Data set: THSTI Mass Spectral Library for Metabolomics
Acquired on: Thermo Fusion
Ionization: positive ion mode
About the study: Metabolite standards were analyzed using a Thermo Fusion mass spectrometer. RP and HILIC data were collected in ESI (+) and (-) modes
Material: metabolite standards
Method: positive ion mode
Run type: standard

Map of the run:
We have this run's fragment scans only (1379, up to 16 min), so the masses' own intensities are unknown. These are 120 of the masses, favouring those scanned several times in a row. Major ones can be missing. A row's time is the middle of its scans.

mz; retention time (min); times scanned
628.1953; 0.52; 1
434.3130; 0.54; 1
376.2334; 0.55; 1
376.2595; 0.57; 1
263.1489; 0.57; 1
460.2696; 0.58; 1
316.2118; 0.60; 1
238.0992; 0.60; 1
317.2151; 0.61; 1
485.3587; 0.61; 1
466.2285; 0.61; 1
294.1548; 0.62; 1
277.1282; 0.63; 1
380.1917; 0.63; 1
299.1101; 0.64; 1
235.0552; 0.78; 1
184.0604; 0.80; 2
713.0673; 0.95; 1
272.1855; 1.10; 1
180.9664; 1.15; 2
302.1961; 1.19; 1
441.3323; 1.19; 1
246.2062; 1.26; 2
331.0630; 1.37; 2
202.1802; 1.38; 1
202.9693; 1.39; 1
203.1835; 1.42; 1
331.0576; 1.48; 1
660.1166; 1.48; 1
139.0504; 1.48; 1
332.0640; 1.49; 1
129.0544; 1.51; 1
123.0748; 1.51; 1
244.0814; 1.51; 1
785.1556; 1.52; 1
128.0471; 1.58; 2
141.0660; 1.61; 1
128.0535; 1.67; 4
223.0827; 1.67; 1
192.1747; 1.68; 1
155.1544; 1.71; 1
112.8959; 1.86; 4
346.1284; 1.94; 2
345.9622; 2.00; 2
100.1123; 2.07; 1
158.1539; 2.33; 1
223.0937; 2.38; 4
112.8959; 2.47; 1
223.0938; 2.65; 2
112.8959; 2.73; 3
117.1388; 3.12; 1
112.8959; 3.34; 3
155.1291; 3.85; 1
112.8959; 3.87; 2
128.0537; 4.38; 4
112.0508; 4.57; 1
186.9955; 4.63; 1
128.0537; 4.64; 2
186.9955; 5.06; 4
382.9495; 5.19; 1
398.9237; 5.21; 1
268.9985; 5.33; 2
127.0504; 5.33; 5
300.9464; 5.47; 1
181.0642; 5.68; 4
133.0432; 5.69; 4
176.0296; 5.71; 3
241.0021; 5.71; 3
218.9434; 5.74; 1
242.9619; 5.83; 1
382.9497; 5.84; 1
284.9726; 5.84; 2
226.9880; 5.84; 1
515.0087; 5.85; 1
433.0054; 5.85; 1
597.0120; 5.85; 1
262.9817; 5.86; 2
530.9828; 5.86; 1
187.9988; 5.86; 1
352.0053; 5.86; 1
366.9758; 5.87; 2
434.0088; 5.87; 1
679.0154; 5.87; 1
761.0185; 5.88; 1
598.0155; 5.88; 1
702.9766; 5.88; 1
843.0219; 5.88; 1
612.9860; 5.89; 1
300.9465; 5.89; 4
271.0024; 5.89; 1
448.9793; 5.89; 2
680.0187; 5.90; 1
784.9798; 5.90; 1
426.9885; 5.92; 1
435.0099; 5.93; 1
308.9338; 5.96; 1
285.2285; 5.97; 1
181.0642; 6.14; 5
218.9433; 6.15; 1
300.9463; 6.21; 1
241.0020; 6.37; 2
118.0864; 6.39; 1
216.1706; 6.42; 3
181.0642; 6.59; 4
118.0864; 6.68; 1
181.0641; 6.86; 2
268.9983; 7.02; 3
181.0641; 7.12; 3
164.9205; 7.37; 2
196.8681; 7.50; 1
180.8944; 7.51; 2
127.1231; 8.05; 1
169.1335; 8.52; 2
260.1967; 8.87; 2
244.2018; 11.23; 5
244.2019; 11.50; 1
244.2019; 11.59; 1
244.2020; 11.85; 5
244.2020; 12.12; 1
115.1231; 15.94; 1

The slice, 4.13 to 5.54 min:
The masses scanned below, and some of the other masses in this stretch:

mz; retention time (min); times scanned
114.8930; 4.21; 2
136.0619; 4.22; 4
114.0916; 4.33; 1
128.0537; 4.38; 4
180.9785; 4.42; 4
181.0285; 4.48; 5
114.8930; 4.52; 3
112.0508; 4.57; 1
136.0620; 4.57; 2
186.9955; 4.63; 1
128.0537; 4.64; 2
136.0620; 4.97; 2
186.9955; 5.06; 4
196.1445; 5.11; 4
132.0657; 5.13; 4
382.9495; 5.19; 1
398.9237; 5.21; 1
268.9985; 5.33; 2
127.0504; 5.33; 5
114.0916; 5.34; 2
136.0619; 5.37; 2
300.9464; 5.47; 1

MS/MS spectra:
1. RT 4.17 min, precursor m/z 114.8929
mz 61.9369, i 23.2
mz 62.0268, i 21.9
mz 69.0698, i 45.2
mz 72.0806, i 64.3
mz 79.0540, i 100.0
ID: Unassigned.

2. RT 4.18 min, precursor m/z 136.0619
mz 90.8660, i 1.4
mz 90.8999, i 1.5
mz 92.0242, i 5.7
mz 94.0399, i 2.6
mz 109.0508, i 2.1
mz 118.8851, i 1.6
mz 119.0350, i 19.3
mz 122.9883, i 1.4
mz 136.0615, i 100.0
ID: The ion is C5H6N5+. (p = 1.00).
Peak assignments:
  92.0242 C4H2N3+ (CH4N2 lost)
  94.0399 C4H4N3+ (CH2N2 lost)
  109.0508 C4H5N4+ (HCN lost)
  119.0350 C5H3N4+ (NH3 lost)
  136.0615 precursor

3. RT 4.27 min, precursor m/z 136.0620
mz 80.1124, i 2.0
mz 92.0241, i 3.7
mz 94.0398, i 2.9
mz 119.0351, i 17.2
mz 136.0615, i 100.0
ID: The ion is C5H6N5+. (p = 1.00).
Peak assignments:
  92.0241 C4H2N3+ (CH4N2 lost)
  94.0398 C4H4N3+ (CH2N2 lost)
  119.0351 C5H3N4+ (NH3 lost)
  136.0615 precursor

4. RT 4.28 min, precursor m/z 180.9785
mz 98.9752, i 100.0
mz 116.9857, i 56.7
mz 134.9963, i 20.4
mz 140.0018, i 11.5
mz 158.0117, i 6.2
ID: Reads as inorganic or metal-containing ion. (p = 0.80)

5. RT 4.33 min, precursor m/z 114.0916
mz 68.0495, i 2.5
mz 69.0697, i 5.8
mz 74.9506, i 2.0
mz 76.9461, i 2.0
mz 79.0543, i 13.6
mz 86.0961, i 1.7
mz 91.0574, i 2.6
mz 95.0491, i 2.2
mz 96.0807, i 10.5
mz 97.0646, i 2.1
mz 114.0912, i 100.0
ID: The ion is C6H12NO+. (p = 1.00).
Peak assignments:
  68.0495 C4H6N+ (C2H6O lost)
  69.0697 C5H9+ (CH3NO lost)
  79.0543 C6H7+ (H2O + NH3 lost)
  86.0961 C5H12N+ (CO lost)
  96.0807 C6H10N+ (H2O lost)
  97.0646 C6H9O+ (NH3 lost)
  114.0912 precursor

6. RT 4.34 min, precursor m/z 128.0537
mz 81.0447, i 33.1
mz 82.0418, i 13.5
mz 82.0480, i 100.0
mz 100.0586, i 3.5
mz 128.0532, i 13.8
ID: Precursor loses CH2O2 to 82.0480.

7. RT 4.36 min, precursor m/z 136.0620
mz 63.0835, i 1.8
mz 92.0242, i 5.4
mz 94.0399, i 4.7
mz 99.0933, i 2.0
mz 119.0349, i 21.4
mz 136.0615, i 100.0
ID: The ion is C5H6N5+. (p = 1.00).
Peak assignments:
  92.0242 C4H2N3+ (CH4N2 lost)
  94.0399 C4H4N3+ (CH2N2 lost)
  119.0349 C5H3N4+ (NH3 lost)
  136.0615 precursor

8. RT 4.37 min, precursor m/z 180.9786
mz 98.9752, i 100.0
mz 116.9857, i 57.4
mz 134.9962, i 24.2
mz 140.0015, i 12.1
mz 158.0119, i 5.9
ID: Reads as inorganic or metal-containing ion. (p = 0.80)

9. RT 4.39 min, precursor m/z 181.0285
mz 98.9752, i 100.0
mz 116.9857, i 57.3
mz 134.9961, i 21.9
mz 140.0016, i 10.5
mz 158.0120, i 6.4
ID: Probably not a sample metabolite as such: calcium adduct ion, CaC6H9N2O2+. (p = 0.89)

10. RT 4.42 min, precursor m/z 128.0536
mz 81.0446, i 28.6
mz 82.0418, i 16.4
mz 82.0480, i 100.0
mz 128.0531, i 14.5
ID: Precursor loses CH2O2 to 82.0480.

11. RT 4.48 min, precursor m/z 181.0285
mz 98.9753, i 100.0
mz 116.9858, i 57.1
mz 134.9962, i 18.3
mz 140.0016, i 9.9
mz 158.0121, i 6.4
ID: Probably not a sample metabolite as such: calcium adduct ion, CaC6H9N2O2+. (p = 0.89)

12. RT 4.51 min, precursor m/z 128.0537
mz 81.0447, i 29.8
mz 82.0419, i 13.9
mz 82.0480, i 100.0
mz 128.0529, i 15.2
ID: Precursor loses CH2O2 to 82.0480.

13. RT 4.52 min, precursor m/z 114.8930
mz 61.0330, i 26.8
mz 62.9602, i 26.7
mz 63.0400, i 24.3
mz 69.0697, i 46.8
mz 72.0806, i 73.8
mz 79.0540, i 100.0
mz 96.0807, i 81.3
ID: Unknown.

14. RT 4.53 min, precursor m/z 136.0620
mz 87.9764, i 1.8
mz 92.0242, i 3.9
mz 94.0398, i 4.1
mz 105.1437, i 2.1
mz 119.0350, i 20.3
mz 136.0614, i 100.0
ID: The ion is C5H6N5+. (p = 1.00).
Peak assignments:
  92.0242 C4H2N3+ (CH4N2 lost)
  94.0398 C4H4N3+ (CH2N2 lost)
  119.0350 C5H3N4+ (NH3 lost)
  136.0614 precursor

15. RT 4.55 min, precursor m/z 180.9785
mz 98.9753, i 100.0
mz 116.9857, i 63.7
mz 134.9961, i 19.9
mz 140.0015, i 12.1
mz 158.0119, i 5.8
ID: Reads as inorganic or metal-containing ion. (p = 0.80)

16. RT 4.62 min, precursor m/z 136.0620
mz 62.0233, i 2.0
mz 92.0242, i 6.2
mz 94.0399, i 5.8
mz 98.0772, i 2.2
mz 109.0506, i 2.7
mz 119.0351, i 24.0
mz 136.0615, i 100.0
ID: The ion is C5H6N5+. (p = 1.00).
Peak assignments:
  92.0242 C4H2N3+ (CH4N2 lost)
  94.0399 C4H4N3+ (CH2N2 lost)
  109.0506 C4H5N4+ (HCN lost)
  119.0351 C5H3N4+ (NH3 lost)
  136.0615 precursor

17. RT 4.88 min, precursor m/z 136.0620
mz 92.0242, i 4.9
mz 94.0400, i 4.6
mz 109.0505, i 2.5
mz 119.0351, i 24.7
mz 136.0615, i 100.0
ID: The ion is C5H6N5+. (p = 1.00).
Peak assignments:
  92.0242 C4H2N3+ (CH4N2 lost)
  94.0400 C4H4N3+ (CH2N2 lost)
  109.0505 C4H5N4+ (HCN lost)
  119.0351 C5H3N4+ (NH3 lost)
  136.0615 precursor

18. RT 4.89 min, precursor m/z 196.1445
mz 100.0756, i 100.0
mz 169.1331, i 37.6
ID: C10H18N3O+; most likely C10H17N3O as [M+H]+. No structure assigned. (p = 0.96).
Peak assignments:
  100.0756 C5H10NO+ (C5H8N2 lost)
  169.1331 C9H17N2O+ (HCN lost)
Candidates for C10H17N3O [M+H]+, with the chance of each:
  CC(=O)NCCCN1CCCC1C#N (in silico), p=22%
  not listed, p=78%

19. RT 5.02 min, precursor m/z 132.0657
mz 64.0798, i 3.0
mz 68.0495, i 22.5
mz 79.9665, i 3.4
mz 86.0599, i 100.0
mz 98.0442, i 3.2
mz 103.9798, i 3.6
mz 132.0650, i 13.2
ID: [M+H]+ of C5H9NO3; best candidate, uncertain: 4-hydroxyproline, O=C(O)C1CC(O)CN1. (p = 0.53).
Peak assignments:
  68.0495 C4H6N+ (CH2O2 + H2O lost)
  86.0599 C4H8NO+ (CH2O2 lost)
  132.0650 precursor
Candidates for C5H9NO3 [M+H]+, with the chance of each:
  4-hydroxyproline, O=C(O)C1CC(O)CN1, p=53%
  4-(hydroxymethyl)azetidine-2-carboxylic acid, O=C(O)C1CC(CO)N1, p=6%
  not listed, p=41%

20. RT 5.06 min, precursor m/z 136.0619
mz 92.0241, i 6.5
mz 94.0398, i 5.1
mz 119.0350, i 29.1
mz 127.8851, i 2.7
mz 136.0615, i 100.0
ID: The ion is C5H6N5+. (p = 1.00).
Peak assignments:
  92.0241 C4H2N3+ (CH4N2 lost)
  94.0398 C4H4N3+ (CH2N2 lost)
  119.0350 C5H3N4+ (NH3 lost)
  136.0615 precursor

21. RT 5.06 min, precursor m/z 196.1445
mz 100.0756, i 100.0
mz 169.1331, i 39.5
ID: C10H18N3O+; most likely C10H17N3O as [M+H]+. No structure assigned. (p = 0.96).
Peak assignments:
  100.0756 C5H10NO+ (C5H8N2 lost)
  169.1331 C9H17N2O+ (HCN lost)
Candidates for C10H17N3O [M+H]+, with the chance of each:
  CC(=O)NCCCN1CCCC1C#N (in silico), p=22%
  not listed, p=78%

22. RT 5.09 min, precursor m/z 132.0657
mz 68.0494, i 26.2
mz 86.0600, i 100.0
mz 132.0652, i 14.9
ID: C5H10NO3+; most likely C5H9NO3 as [M+H]+. No structure assigned. (p = 0.98). Likely class: Carboxylic acids and derivatives.
Peak assignments:
  68.0494 C4H6N+ (CH2O2 + H2O lost)
  86.0600 C4H8NO+ (CH2O2 lost)
  132.0652 precursor
Candidates for C5H9NO3 [M+H]+, with the chance of each:
  4-hydroxyproline, O=C(O)C1CC(O)CN1, p=41%
  O=C(O)C(O)CN1CC1 (in silico), p=4%
  not listed, p=55%

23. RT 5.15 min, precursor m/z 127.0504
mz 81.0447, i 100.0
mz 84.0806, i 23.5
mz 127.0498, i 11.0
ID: C5H7N2O2+; most likely C5H6N2O2 as [M+H]+. No structure assigned. (p = 0.92).
Peak assignments:
  81.0447 C4H5N2+ (CH2O2 lost)
  127.0498 precursor
Candidates for C5H6N2O2 [M+H]+, with the chance of each:
  4-imidazoleacetic acid, O=C(O)Cc1cnc[nH]1, p=14%
  1-Imidazoleacetic acid, O=C(O)Cn1ccnc1, p=7%
  not listed, p=79%

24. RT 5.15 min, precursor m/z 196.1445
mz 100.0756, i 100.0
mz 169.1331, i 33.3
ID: C10H18N3O+; most likely C10H17N3O as [M+H]+. No structure assigned. (p = 0.96).
Peak assignments:
  100.0756 C5H10NO+ (C5H8N2 lost)
  169.1331 C9H17N2O+ (HCN lost)
Candidates for C10H17N3O [M+H]+, with the chance of each:
  CC(=O)NCCCN1CCCC1C#N (in silico), p=22%
  not listed, p=78%

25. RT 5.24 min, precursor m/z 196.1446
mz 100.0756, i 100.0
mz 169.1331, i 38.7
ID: C10H18N3O+; most likely C10H17N3O as [M+H]+. No structure assigned. (p = 0.96). Likely class: Carboxylic acids and derivatives.
Peak assignments:
  100.0756 C5H10NO+ (C5H8N2 lost)
  169.1331 C9H17N2O+ (HCN lost)
Candidates for C10H17N3O [M+H]+, with the chance of each:
  CC(=O)NCCCN1CCCC1C#N (in silico), p=22%
  not listed, p=78%

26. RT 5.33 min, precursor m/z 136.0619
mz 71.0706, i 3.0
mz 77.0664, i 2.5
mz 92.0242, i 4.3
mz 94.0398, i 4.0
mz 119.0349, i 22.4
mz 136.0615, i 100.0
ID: The ion is C5H6N5+. (p = 1.00).
Peak assignments:
  92.0242 C4H2N3+ (CH4N2 lost)
  94.0398 C4H4N3+ (CH2N2 lost)
  119.0349 C5H3N4+ (NH3 lost)
  136.0615 precursor

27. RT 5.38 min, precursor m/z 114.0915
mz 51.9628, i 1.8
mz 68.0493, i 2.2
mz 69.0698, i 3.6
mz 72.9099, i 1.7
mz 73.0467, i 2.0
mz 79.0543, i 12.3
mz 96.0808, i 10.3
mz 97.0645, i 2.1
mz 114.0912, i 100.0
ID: The ion is C6H12NO+. (p = 1.00).
Peak assignments:
  68.0493 C4H6N+ (C2H6O lost)
  69.0698 C5H9+ (CH3NO lost)
  79.0543 C6H7+ (H2O + NH3 lost)
  96.0808 C6H10N+ (H2O lost)
  97.0645 C6H9O+ (NH3 lost)
  114.0912 precursor

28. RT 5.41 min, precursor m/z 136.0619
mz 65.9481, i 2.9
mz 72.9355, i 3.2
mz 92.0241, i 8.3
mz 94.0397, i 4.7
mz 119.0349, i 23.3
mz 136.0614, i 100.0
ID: The ion is C5H6N5+. (p = 1.00).
Peak assignments:
  92.0241 C4H2N3+ (CH4N2 lost)
  94.0397 C4H4N3+ (CH2N2 lost)
  119.0349 C5H3N4+ (NH3 lost)
  136.0614 precursor

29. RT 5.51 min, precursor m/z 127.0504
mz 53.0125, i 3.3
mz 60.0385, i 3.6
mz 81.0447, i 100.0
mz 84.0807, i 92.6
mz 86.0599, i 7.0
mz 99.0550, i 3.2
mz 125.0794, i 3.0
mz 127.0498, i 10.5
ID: Best ion formula, uncertain: C5H7N2O2+. The call may need more than this one scan. (p = 0.82).
Peak assignments:
  81.0447 C4H5N2+ (CH2O2 lost)
  127.0498 precursor
Candidates for C5H6N2O2 [M+H]+, with the chance of each:
  4-imidazoleacetic acid, O=C(O)Cc1cnc[nH]1, p=40%
  4,5-dihydropyrimidine-4-carboxylic acid, O=C(O)C1CC=NC=N1, p=9%
  not listed, p=51%

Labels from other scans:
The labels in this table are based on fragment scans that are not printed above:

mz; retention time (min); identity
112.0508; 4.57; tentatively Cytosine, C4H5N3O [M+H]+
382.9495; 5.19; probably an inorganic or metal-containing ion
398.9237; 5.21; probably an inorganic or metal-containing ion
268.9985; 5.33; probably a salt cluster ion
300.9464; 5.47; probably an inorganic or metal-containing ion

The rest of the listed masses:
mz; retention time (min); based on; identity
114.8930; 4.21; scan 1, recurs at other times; unknown (perhaps background, or a peak's tail)
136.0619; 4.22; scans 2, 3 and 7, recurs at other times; C5H6N5+ (perhaps background, or a peak's tail)
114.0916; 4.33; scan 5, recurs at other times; C6H12NO+ (perhaps background, or a peak's tail)
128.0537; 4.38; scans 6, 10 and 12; unknown
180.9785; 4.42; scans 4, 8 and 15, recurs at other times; probably an inorganic or metal-containing ion (perhaps background, or a peak's tail)
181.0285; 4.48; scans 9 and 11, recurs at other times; probably a calcium adduct ion (perhaps background, or a peak's tail)
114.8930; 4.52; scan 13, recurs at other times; unknown (perhaps background, or a peak's tail)
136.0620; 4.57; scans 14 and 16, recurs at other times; C5H6N5+ (perhaps background, or a peak's tail)
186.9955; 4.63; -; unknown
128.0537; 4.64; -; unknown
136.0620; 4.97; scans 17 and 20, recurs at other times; C5H6N5+ (perhaps background, or a peak's tail)
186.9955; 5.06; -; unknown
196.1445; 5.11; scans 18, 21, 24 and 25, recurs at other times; probably C10H17N3O [M+H]+ (perhaps background, or a peak's tail)
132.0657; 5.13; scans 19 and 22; tentatively 4-hydroxyproline, C5H9NO3 [M+H]+
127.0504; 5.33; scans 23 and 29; probably C5H6N2O2 [M+H]+
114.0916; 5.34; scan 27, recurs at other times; C6H12NO+ (perhaps background, or a peak's tail)
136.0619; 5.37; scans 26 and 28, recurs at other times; C5H6N5+ (perhaps background, or a peak's tail)